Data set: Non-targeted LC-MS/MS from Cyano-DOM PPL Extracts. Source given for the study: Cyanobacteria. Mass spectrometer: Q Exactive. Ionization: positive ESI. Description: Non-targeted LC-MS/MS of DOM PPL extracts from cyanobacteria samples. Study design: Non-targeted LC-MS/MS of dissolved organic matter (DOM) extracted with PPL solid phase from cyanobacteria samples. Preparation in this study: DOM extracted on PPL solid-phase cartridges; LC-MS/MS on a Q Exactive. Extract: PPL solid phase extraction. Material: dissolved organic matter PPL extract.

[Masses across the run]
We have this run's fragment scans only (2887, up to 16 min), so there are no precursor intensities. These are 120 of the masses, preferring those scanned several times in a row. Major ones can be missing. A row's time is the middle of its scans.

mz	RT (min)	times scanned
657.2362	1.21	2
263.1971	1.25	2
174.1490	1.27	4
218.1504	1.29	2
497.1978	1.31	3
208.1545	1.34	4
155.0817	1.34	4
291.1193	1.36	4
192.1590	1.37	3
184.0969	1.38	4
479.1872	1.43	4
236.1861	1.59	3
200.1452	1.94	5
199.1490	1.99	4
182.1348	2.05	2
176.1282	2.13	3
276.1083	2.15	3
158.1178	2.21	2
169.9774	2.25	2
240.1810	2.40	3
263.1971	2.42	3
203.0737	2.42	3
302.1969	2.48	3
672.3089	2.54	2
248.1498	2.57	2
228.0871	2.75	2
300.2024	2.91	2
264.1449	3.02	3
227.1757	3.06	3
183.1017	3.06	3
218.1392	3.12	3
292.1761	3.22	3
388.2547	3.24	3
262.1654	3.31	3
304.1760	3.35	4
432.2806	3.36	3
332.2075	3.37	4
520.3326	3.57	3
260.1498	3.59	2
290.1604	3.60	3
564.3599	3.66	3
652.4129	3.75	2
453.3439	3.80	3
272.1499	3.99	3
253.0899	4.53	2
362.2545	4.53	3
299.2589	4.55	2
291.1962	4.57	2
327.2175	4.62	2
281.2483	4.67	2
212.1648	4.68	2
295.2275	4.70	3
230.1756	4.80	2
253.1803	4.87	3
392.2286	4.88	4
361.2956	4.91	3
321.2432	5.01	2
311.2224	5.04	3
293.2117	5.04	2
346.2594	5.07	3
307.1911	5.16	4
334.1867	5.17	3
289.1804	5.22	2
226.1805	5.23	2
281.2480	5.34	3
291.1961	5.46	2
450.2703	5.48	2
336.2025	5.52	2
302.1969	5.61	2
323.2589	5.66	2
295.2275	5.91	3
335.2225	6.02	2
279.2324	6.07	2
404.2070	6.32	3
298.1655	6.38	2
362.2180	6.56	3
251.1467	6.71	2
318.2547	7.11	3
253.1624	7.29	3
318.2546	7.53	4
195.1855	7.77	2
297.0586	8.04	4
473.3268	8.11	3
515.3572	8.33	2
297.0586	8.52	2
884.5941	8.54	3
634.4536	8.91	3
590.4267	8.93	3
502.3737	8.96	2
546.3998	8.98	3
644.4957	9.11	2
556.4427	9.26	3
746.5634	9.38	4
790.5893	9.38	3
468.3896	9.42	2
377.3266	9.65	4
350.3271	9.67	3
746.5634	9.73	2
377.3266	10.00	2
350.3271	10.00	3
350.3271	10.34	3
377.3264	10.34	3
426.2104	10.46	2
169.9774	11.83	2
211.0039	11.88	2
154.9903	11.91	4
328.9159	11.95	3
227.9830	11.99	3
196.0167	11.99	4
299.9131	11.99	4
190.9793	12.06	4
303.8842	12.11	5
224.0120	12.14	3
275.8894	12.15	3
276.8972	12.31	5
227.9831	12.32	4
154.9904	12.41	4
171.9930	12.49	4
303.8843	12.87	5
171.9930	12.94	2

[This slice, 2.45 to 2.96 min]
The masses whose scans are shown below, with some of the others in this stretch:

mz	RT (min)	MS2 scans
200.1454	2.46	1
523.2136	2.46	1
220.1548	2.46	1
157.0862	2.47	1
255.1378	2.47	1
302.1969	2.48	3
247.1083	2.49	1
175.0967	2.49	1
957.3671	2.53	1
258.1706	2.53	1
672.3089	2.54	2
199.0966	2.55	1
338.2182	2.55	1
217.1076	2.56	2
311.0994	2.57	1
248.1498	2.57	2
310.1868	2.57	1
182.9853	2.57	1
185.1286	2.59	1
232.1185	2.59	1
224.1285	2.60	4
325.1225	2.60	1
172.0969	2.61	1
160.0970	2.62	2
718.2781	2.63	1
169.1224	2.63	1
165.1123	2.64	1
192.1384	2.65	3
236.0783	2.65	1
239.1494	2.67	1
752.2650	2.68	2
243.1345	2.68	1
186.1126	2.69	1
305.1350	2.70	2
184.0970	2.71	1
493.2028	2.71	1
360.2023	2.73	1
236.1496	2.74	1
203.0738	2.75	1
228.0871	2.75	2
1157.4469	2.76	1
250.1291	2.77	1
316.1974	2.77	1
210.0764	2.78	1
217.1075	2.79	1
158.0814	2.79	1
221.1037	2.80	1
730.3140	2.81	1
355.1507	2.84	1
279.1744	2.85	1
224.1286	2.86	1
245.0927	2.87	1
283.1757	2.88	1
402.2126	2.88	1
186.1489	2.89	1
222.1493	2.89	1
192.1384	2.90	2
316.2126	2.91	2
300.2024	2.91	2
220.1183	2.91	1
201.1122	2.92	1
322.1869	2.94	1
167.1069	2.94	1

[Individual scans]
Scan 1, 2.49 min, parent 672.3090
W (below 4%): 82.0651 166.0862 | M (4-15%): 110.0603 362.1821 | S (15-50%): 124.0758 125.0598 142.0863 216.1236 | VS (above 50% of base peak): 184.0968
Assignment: Likely formula C28H49NO17 ([M+H]+, ion C28H50NO17+). Class: Organooxygen compounds.
Annotated peaks:
110.0603: C6H8NO+
124.0758: C7H10NO+
125.0598: C7H9O2+
142.0863: C7H12NO2+
184.0968: C9H14NO3+
216.1236: C10H18NO4+
362.1821: C16H28NO8+

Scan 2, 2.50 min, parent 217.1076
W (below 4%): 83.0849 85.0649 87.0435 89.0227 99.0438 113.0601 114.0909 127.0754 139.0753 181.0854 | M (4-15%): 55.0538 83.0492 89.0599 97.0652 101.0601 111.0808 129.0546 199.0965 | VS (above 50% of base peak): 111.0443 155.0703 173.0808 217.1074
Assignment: The ion is C10H17O5+.
Annotated peaks:
55.0538: C4H7+ (loss of C6H10O5)
83.0492: C5H7O+ (loss of C5H10O4)
85.0649: C5H9O+ (loss of C5H8O4)
89.0599: C4H9O2+ (loss of C6H8O3)
97.0652: C6H9O+ (loss of C4H8O4)
101.0601: C5H9O2+ (loss of C5H8O3)
111.0443: C6H7O2+ (loss of C4H10O3)
111.0808: C7H11O+ (loss of C3H6O4)
127.0754: C7H11O2+ (loss of C3H6O3)
129.0546: C6H9O3+ (loss of C4H8O2)
155.0703: C8H11O3+ (loss of C2H6O2)
173.0808: C8H13O4+ (loss of C2H4O)
199.0965: C10H15O4+ (loss of H2O)
217.1074: C10H17O5+ (precursor)

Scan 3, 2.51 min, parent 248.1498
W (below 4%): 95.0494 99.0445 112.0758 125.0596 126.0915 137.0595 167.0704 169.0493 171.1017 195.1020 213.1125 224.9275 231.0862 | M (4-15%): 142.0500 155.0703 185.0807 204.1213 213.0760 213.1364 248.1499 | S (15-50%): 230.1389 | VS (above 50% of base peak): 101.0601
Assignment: The ion is C11H22NO5+.
Annotated peaks:
101.0601: C5H9O2+ (loss of C6H13NO3)
155.0703: C8H11O3+
185.0807: C9H13O4+
230.1389: C11H20NO4+ (loss of H2O)
248.1499: C11H22NO5+ (precursor)

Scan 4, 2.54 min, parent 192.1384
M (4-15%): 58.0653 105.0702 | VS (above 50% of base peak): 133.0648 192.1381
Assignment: The ion is C12H18NO+.
Annotated peaks:
58.0653: C3H8N+ (loss of C9H10O)
105.0702: C8H9+ (loss of C4H9NO)
133.0648: C9H9O+ (loss of C3H9N)
192.1381: C12H18NO+ (precursor)

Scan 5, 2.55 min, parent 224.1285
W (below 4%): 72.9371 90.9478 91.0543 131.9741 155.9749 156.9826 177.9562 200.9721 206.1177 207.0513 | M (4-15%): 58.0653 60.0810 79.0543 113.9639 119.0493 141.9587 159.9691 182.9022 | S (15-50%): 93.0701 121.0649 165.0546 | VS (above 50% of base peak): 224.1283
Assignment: The ion is C12H18NO3+.
Annotated peaks:
58.0653: C3H8N+ (loss of C9H10O3)
60.0810: C3H10N+ (loss of C9H8O3)
79.0543: C6H7+ (loss of C6H11NO3)
91.0543: C7H7+ (loss of C5H11NO3)
93.0701: C7H9+ (loss of C5H9NO3)
119.0493: C8H7O+ (loss of C4H11NO2)
121.0649: C8H9O+ (loss of C4H9NO2)
165.0546: C9H9O3+ (loss of C3H9N)
224.1283: C12H18NO3+ (precursor)

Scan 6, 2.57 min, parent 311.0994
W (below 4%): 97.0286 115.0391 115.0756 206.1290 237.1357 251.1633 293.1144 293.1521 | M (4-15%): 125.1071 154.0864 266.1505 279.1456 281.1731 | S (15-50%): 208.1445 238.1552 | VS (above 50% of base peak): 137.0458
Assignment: Likely formula C12H14N4O6 ([M+H]+, ion C12H15N4O6+). Class: Purine nucleosides.
Annotated peaks:
137.0458: C5H5N4O+ (loss of C7H10O5)
154.0864: C8H12NO2+ (loss of C4H3N3O4)

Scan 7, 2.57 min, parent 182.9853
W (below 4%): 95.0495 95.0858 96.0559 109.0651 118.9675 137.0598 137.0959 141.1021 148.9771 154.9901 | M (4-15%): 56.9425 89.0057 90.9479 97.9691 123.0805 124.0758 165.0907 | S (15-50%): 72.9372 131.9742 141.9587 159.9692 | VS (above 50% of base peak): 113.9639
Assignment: Reads as inorganic or metal-containing ion.

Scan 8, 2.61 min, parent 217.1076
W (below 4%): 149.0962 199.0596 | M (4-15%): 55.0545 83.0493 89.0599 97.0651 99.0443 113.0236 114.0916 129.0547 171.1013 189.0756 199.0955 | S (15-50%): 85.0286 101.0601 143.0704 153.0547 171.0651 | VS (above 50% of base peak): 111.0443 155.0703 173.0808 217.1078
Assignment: The ion is C10H17O5+.
Annotated peaks:
55.0545: C4H7+ (loss of C6H10O5)
83.0493: C5H7O+ (loss of C5H10O4)
85.0286: C4H5O2+ (loss of C6H12O3)
89.0599: C4H9O2+ (loss of C6H8O3)
97.0651: C6H9O+ (loss of C4H8O4)
99.0443: C5H7O2+ (loss of C5H10O3)
101.0601: C5H9O2+ (loss of C5H8O3)
111.0443: C6H7O2+ (loss of C4H10O3)
113.0236: C5H5O3+ (loss of C5H12O2)
129.0547: C6H9O3+ (loss of C4H8O2)
143.0704: C7H11O3+ (loss of C3H6O2)
153.0547: C8H9O3+
155.0703: C8H11O3+ (loss of C2H6O2)
171.0651: C8H11O4+ (loss of C2H6O)
171.1013: C9H15O3+ (loss of CH2O2)
173.0808: C8H13O4+ (loss of C2H4O)
189.0756: C8H13O5+ (loss of C2H4)
217.1078: C10H17O5+ (precursor)

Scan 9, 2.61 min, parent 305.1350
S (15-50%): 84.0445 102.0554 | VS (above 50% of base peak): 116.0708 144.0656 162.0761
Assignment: Likely formula C12H20N2O7 ([M+H]+, ion C12H21N2O7+). Class: Carboxylic acids and derivatives.
Annotated peaks:
84.0445: C4H6NO+
102.0554: C4H8NO2+
116.0708: C5H10NO2+ (loss of C7H11NO5)
144.0656: C6H10NO3+ (loss of C6H11NO4)
162.0761: C6H12NO4+ (loss of C6H9NO3)

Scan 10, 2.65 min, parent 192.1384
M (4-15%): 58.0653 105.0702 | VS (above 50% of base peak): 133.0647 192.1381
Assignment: The ion is C12H18NO+.
Annotated peaks:
58.0653: C3H8N+ (loss of C9H10O)
105.0702: C8H9+ (loss of C4H9NO)
133.0647: C9H9O+ (loss of C3H9N)
192.1381: C12H18NO+ (precursor)

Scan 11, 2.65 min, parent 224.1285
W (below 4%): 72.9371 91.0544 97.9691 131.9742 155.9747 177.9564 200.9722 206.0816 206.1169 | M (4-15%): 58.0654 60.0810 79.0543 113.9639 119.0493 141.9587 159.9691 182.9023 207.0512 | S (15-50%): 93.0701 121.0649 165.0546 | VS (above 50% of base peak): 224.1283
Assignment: The ion is C12H18NO3+.
Annotated peaks:
58.0654: C3H8N+ (loss of C9H10O3)
60.0810: C3H10N+ (loss of C9H8O3)
79.0543: C6H7+ (loss of C6H11NO3)
91.0544: C7H7+ (loss of C5H11NO3)
93.0701: C7H9+ (loss of C5H9NO3)
119.0493: C8H7O+ (loss of C4H11NO2)
121.0649: C8H9O+ (loss of C4H9NO2)
165.0546: C9H9O3+ (loss of C3H9N)
224.1283: C12H18NO3+ (precursor)

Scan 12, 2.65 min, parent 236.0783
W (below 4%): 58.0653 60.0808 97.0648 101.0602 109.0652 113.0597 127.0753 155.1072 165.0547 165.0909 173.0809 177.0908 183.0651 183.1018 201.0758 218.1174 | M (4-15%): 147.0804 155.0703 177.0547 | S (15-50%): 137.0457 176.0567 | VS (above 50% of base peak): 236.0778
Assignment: Ion formula probably C9H10N5O3+.
Annotated peaks:
137.0457: C5H5N4O+ (loss of C4H5NO2)
176.0567: C7H6N5O+ (loss of C2H4O2)
236.0778: C9H10N5O3+ (precursor)

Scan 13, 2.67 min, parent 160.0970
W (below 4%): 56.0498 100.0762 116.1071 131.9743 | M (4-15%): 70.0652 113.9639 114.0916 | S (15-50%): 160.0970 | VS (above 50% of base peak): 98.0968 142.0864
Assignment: Likely formula C7H13NO3 ([M+H]+, ion C7H14NO3+).
Annotated peaks:
70.0652: C4H8N+ (loss of C3H6O3)
98.0968: C6H12N+ (loss of CH2O3)
114.0916: C6H12NO+ (loss of CH2O2)
142.0864: C7H12NO2+ (loss of H2O)
160.0970: C7H14NO3+ (precursor)
Possible structures for C7H13NO3 [M+H]+ (probability):
7-amino-3-oxoheptanoic acid, NCCCCC(=O)CC(=O)O: 0.10
not listed: 0.90

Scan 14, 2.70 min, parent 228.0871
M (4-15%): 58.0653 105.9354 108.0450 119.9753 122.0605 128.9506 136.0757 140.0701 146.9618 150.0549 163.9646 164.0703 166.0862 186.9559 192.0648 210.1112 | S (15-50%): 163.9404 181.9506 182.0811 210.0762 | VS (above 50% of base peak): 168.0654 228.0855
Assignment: Likely formula C10H13NO5 ([M+H]+, ion C10H14NO5+).
Annotated peaks:
58.0653: C3H8N+ (loss of C7H6O5)
108.0450: C6H6NO+ (loss of C4H8O4)
122.0605: C7H8NO+ (loss of C3H6O4)
136.0757: C8H10NO+ (loss of C2H4O4)
140.0701: C7H10NO2+ (loss of C3H4O3)
150.0549: C8H8NO2+ (loss of C2H6O3)
164.0703: C9H10NO2+ (loss of CH2O2 + H2O)
166.0862: C9H12NO2+ (loss of CH2O3)
168.0654: C8H10NO3+ (loss of C2H4O2)
182.0811: C9H12NO3+ (loss of CH2O2)
192.0648: C10H10NO3+ (loss of 2 H2O)
210.0762: C10H12NO4+ (loss of H2O)
228.0855: C10H14NO5+ (precursor)
Possible structures for C10H13NO5 [M+H]+ (probability):
O=C(O)CCc1c[nH]c(CO)c1CC(=O)O: 0.07
2-[(3-oxocyclohexen-1-yl)amino]butanedioic acid, O=C(O)CC(NC1=CC(=O)CCC1)C(=O)O: 0.04
not listed: 0.89

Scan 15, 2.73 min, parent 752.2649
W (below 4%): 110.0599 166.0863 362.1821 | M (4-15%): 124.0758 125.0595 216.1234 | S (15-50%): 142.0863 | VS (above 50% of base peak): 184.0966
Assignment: Small ions: 142.0863 C7H12NO2+, 124.0758 C7H10NO+. Candidate ion formulas, none certain: C31H46NO20+, score 0.17.

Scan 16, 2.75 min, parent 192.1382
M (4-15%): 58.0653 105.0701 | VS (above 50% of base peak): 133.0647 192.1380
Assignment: The ion is C12H18NO+.
Annotated peaks:
58.0653: C3H8N+ (loss of C9H10O)
105.0701: C8H9+ (loss of C4H9NO)
133.0647: C9H9O+ (loss of C3H9N)
192.1380: C12H18NO+ (precursor)

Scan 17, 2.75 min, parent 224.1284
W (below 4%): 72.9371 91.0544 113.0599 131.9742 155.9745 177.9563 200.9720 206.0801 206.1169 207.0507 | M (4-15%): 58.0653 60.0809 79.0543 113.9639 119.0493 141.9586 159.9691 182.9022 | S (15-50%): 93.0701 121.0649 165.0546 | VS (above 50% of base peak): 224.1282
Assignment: The ion is C12H18NO3+.
Annotated peaks:
58.0653: C3H8N+ (loss of C9H10O3)
60.0809: C3H10N+ (loss of C9H8O3)
79.0543: C6H7+ (loss of C6H11NO3)
91.0544: C7H7+ (loss of C5H11NO3)
93.0701: C7H9+ (loss of C5H9NO3)
113.0599: C6H9O2+ (loss of C6H9NO)
119.0493: C8H7O+ (loss of C4H11NO2)
121.0649: C8H9O+ (loss of C4H9NO2)
165.0546: C9H9O3+ (loss of C3H9N)
206.1169: C12H16NO2+ (loss of H2O)
224.1282: C12H18NO3+ (precursor)

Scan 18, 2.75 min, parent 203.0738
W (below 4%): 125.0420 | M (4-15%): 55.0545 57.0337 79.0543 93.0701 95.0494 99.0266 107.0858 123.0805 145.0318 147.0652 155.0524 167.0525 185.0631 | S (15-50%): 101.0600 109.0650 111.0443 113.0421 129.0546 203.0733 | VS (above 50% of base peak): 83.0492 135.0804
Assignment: Formula only (level 4): ion C9H15O3S+; adduct uncertain.
Annotated peaks:
55.0545: C4H7+ (loss of C5H8O3S)
57.0337: C3H5O+ (loss of C6H10O2S)
79.0543: C6H7+ (loss of C3H8O3S)
83.0492: C5H7O+ (loss of C4H8O2S)
93.0701: C7H9+ (loss of C2H6O3S)
95.0494: C6H7O+ (loss of C3H8O2S)
99.0266: C5H7S+ (loss of C4H8O3)
101.0600: C5H9O2+ (loss of C4H6OS)
107.0858: C8H11+ (loss of CH4O3S)
109.0650: C7H9O+ (loss of C2H6O2S)
111.0443: C6H7O2+ (loss of C3H8OS)
113.0421: C6H9S+ (loss of C3H6O3)
123.0805: C8H11O+ (loss of CH4O2S)
129.0546: C6H9O3+ (loss of C3H6S)
135.0804: C9H11O+
145.0318: C6H9O2S+ (loss of C3H6O)
155.0524: C8H11OS+ (loss of CH4O2)
167.0525: C9H11OS+ (loss of 2 H2O)
185.0631: C9H13O2S+ (loss of H2O)
203.0733: C9H15O3S+ (precursor)

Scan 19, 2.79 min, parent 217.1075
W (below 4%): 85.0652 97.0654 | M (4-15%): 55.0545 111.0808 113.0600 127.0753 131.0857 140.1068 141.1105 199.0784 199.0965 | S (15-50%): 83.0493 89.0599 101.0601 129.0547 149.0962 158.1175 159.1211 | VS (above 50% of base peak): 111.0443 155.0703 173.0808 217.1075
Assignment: The ion is C10H17O5+.
Annotated peaks:
55.0545: C4H7+ (loss of C6H10O5)
83.0493: C5H7O+ (loss of C5H10O4)
89.0599: C4H9O2+ (loss of C6H8O3)
101.0601: C5H9O2+ (loss of C5H8O3)
111.0443: C6H7O2+ (loss of C4H10O3)
111.0808: C7H11O+ (loss of C3H6O4)
113.0600: C6H9O2+ (loss of C4H8O3)
127.0753: C7H11O2+ (loss of C3H6O3)
129.0547: C6H9O3+ (loss of C4H8O2)
155.0703: C8H11O3+ (loss of C2H6O2)
173.0808: C8H13O4+ (loss of C2H4O)
199.0965: C10H15O4+ (loss of H2O)
217.1075: C10H17O5+ (precursor)

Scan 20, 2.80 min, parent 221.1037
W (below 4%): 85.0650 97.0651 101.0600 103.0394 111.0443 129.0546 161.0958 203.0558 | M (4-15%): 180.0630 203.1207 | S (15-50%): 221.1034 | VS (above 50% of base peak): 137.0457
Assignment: Ion formula probably C10H13N4O2+.
Annotated peaks:
137.0457: C5H5N4O+ (loss of C5H8O)
221.1034: C10H13N4O2+ (precursor)
Possible structures for C10H12N4O2 [M+H]+ (probability):
7-(4-oxopentan-2-yl)-1H-purin-6-one, CC(=O)CC(C)n1cnc2nc[nH]c(=O)c21: 0.13
2-(6-oxo-1H-purin-9-yl)pentanal, CCCC(C=O)n1cnc2c(=O)[nH]cnc21: 0.10
9-(4-oxopentan-2-yl)-1H-purin-6-one, CC(=O)CC(C)n1cnc2c(=O)[nH]cnc21: 0.07
not listed: 0.70

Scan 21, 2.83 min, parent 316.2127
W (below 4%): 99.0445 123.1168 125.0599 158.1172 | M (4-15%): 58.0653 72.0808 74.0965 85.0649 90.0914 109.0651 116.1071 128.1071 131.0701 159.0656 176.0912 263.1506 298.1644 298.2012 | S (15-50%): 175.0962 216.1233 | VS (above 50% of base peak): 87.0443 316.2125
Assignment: Likely formula C16H29NO5 ([M+H]+, ion C16H30NO5+).
Annotated peaks:
58.0653: C3H8N+
72.0808: C4H10N+
74.0965: C4H12N+
85.0649: C5H9O+
87.0443: C4H7O2+
90.0914: C4H12NO+
99.0445: C5H7O2+
109.0651: C7H9O+
116.1071: C6H14NO+
123.1168: C9H15+ (loss of C7H15NO5)
125.0599: C7H9O2+ (loss of C9H21NO3)
128.1071: C7H14NO+ (loss of C9H16O4)
131.0701: C6H11O3+ (loss of C10H19NO2)
158.1172: C8H16NO2+ (loss of C8H14O3)
159.0656: C7H11O4+ (loss of C9H19NO)
175.0962: C8H15O4+ (loss of C8H15NO)
176.0912: C7H14NO4+ (loss of C9H16O)
216.1233: C10H18NO4+ (loss of C6H12O)
298.2012: C16H28NO4+ (loss of H2O)
316.2125: C16H30NO5+ (precursor)

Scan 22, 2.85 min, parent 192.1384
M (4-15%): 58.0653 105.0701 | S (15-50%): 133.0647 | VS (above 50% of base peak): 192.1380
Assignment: The ion is C12H18NO+.
Annotated peaks:
58.0653: C3H8N+ (loss of C9H10O)
105.0701: C8H9+ (loss of C4H9NO)
133.0647: C9H9O+ (loss of C3H9N)
192.1380: C12H18NO+ (precursor)

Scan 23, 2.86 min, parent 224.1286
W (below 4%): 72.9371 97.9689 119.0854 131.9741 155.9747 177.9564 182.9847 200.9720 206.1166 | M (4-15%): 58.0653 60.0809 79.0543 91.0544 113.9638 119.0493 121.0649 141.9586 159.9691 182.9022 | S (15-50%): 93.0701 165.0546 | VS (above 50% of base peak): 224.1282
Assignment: The ion is C12H18NO3+.
Annotated peaks:
58.0653: C3H8N+ (loss of C9H10O3)
60.0809: C3H10N+ (loss of C9H8O3)
79.0543: C6H7+ (loss of C6H11NO3)
91.0544: C7H7+ (loss of C5H11NO3)
93.0701: C7H9+ (loss of C5H9NO3)
119.0493: C8H7O+ (loss of C4H11NO2)
121.0649: C8H9O+ (loss of C4H9NO2)
165.0546: C9H9O3+ (loss of C3H9N)
224.1282: C12H18NO3+ (precursor)

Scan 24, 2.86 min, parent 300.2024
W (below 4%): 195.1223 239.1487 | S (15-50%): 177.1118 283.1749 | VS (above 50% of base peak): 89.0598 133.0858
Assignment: C12H26O7, seen as [M+NH4]+; assigned to Hexaethylene glycol, OCCOCCOCCOCCOCCOCCO.
Annotated peaks:
89.0598: C4H9O2+ (*CCOCCO)
133.0858: C6H13O3+ (*CCOCCOCCO)
283.1749: C12H27O7+ (loss of NH3)
Possible structures for C12H26O7 [M+NH4]+ (probability):
Hexaethylene glycol, OCCOCCOCCOCCOCCOCCO: 0.95
not listed: 0.05

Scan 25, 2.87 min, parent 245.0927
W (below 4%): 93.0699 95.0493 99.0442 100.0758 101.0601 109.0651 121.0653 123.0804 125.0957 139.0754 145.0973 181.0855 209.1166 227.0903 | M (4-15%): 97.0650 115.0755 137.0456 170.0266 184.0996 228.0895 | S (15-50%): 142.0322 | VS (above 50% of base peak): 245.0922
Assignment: Ion formula probably C13H13N2O3+. The call may need more than this one scan.
Annotated peaks:
93.0699: C7H9+ (loss of C6H4N2O3)
95.0493: C6H7O+ (loss of C7H6N2O2)
97.0650: C6H9O+ (loss of C7H4N2O2)
99.0442: C5H7O2+ (loss of C8H6N2O)
101.0601: C5H9O2+ (loss of C8H4N2O)
109.0651: C7H9O+ (loss of C6H4N2O2)
121.0653: C8H9O+ (loss of C5H4N2O2)
184.0996: C12H12N2+•
228.0895: C13H12N2O2+•
245.0922: C13H13N2O3+ (precursor)
Possible structures for C13H14N2O4 [M+H-H2O]+ (probability):
O=C(O)CC1NC(=O)C(Cc2ccccc2)NC1=O: 0.16
not listed: 0.84

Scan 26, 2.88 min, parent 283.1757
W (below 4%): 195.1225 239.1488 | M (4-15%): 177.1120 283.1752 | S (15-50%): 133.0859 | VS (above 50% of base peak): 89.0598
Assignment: Elutes with scan 24, and together they fit one molecule, C12H26O7, as [M+NH4]+ there and [M+H]+ here. Hexaethylene glycol, C12H26O7, [M+H]+, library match (level 2). SMILES OCCOCCOCCOCCOCCOCCO.
Annotated peaks:
89.0598: C4H9O2+ (*CCOCCO)
133.0859: C6H13O3+ (*CCOCCOCCO)
177.1120: C8H17O4+ (*CCOCCOCCOCCO)
195.1225: C8H19O5+ (*OCCOCCOCCOCCO)
239.1488: C10H23O6+ (loss of C2H4O)
283.1752: C12H27O7+ (precursor)

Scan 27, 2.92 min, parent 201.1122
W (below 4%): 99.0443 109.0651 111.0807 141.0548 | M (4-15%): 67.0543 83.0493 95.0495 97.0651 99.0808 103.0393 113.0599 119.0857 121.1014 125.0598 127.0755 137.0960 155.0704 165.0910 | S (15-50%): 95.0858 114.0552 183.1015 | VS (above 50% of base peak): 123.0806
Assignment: Likely formula C10H16O4 ([M+H]+, ion C10H17O4+).
Annotated peaks:
67.0543: C5H7+ (loss of C5H10O4)
83.0493: C5H7O+ (loss of C5H10O3)
95.0495: C6H7O+ (loss of C4H10O3)
95.0858: C7H11+ (loss of C3H6O4)
97.0651: C6H9O+ (loss of C4H8O3)
99.0808: C6H11O+ (loss of C4H6O3)
103.0393: C4H7O3+ (loss of C6H10O)
113.0599: C6H9O2+ (loss of C4H8O2)
119.0857: C9H11+
121.1014: C9H13+ (loss of CH4O4)
123.0806: C8H11O+ (loss of C2H6O3)
125.0598: C7H9O2+ (loss of C3H8O2)
127.0755: C7H11O2+ (loss of C3H6O2)
137.0960: C9H13O+ (loss of CH2O2 + H2O)
155.0704: C8H11O3+ (loss of C2H6O)
165.0910: C10H13O2+ (loss of 2 H2O)
183.1015: C10H15O3+ (loss of H2O)

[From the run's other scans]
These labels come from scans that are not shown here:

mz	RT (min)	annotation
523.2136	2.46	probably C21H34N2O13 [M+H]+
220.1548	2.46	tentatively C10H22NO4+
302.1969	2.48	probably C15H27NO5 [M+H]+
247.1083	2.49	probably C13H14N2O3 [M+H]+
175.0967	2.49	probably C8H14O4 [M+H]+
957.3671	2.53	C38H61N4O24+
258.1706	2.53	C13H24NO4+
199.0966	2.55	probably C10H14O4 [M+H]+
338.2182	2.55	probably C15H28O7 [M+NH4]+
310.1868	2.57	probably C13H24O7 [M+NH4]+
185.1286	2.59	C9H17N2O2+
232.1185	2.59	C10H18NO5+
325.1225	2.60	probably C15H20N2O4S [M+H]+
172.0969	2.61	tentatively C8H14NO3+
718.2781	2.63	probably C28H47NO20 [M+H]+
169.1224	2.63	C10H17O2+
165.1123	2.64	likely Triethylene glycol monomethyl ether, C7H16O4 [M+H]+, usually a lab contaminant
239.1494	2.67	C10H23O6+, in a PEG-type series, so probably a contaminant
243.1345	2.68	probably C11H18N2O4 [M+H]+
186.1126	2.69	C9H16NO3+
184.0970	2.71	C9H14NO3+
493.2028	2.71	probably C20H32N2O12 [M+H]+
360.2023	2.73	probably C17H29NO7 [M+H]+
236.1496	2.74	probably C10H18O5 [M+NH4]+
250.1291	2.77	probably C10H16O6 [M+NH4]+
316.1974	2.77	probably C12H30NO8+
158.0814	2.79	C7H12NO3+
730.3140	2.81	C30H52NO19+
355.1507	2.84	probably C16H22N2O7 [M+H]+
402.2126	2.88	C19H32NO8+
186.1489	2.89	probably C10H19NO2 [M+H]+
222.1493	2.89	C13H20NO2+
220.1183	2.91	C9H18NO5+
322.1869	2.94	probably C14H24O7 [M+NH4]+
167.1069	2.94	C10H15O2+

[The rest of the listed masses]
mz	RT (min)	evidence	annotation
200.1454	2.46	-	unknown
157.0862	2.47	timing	probably [M+H-H2O]+ of the molecule that gives 175.0967 (C8H14O4)
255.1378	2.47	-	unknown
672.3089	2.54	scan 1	probably C28H49NO17 [M+H]+
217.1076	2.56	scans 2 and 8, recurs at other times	C10H17O5+ (perhaps background, or a peak's tail)
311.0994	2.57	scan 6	probably C12H14N4O6 [M+H]+
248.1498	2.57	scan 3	C11H22NO5+
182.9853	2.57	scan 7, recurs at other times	probably an inorganic or metal-containing ion (perhaps background, or a peak's tail)
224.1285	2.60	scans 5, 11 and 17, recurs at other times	C12H18NO3+ (perhaps background, or a peak's tail)
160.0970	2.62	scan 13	probably C7H13NO3 [M+H]+
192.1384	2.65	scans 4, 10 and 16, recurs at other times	C12H18NO+ (perhaps background, or a peak's tail)
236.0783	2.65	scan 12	tentatively C9H10N5O3+
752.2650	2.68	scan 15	unknown
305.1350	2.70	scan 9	probably C12H20N2O7 [M+H]+
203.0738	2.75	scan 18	C9H15O3S+
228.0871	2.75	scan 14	probably C10H13NO5 [M+H]+
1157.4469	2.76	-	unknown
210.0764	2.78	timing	probably [M+H-H2O]+ of the molecule that gives 228.0871 (C10H13NO5)
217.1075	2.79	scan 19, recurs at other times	C10H17O5+ (perhaps background, or a peak's tail)
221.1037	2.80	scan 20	tentatively C10H13N4O2+
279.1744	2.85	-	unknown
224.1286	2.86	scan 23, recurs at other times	C12H18NO3+ (perhaps background, or a peak's tail)
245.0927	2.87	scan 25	tentatively C13H13N2O3+
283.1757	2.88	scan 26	putatively Hexaethylene glycol, C12H26O7 [M+H]+, usually a lab contaminant
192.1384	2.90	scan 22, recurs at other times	C12H18NO+ (perhaps background, or a peak's tail)
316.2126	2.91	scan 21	probably C16H29NO5 [M+H]+
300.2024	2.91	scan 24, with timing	probably [M+NH4]+ of the molecule that gives 283.1757 (putatively Hexaethylene glycol), usually a lab contaminant
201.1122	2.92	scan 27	probably C10H16O4 [M+H]+

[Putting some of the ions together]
- At 2.49 min, 2 masses probably come from one molecule, C8H14O4: 175.0967 [M+H]+ and 157.0862 [M+H-H2O]+.
- At 2.75 min, 2 masses probably come from one molecule, C10H13NO5: 228.0871 [M+H]+ and 210.0764 [M+H-H2O]+.
- At 2.88 min, 2 masses probably come from one molecule, putatively Hexaethylene glycol (C12H26O7), usually a lab contaminant: 283.1757 [M+H]+ and 300.2024 [M+NH4]+.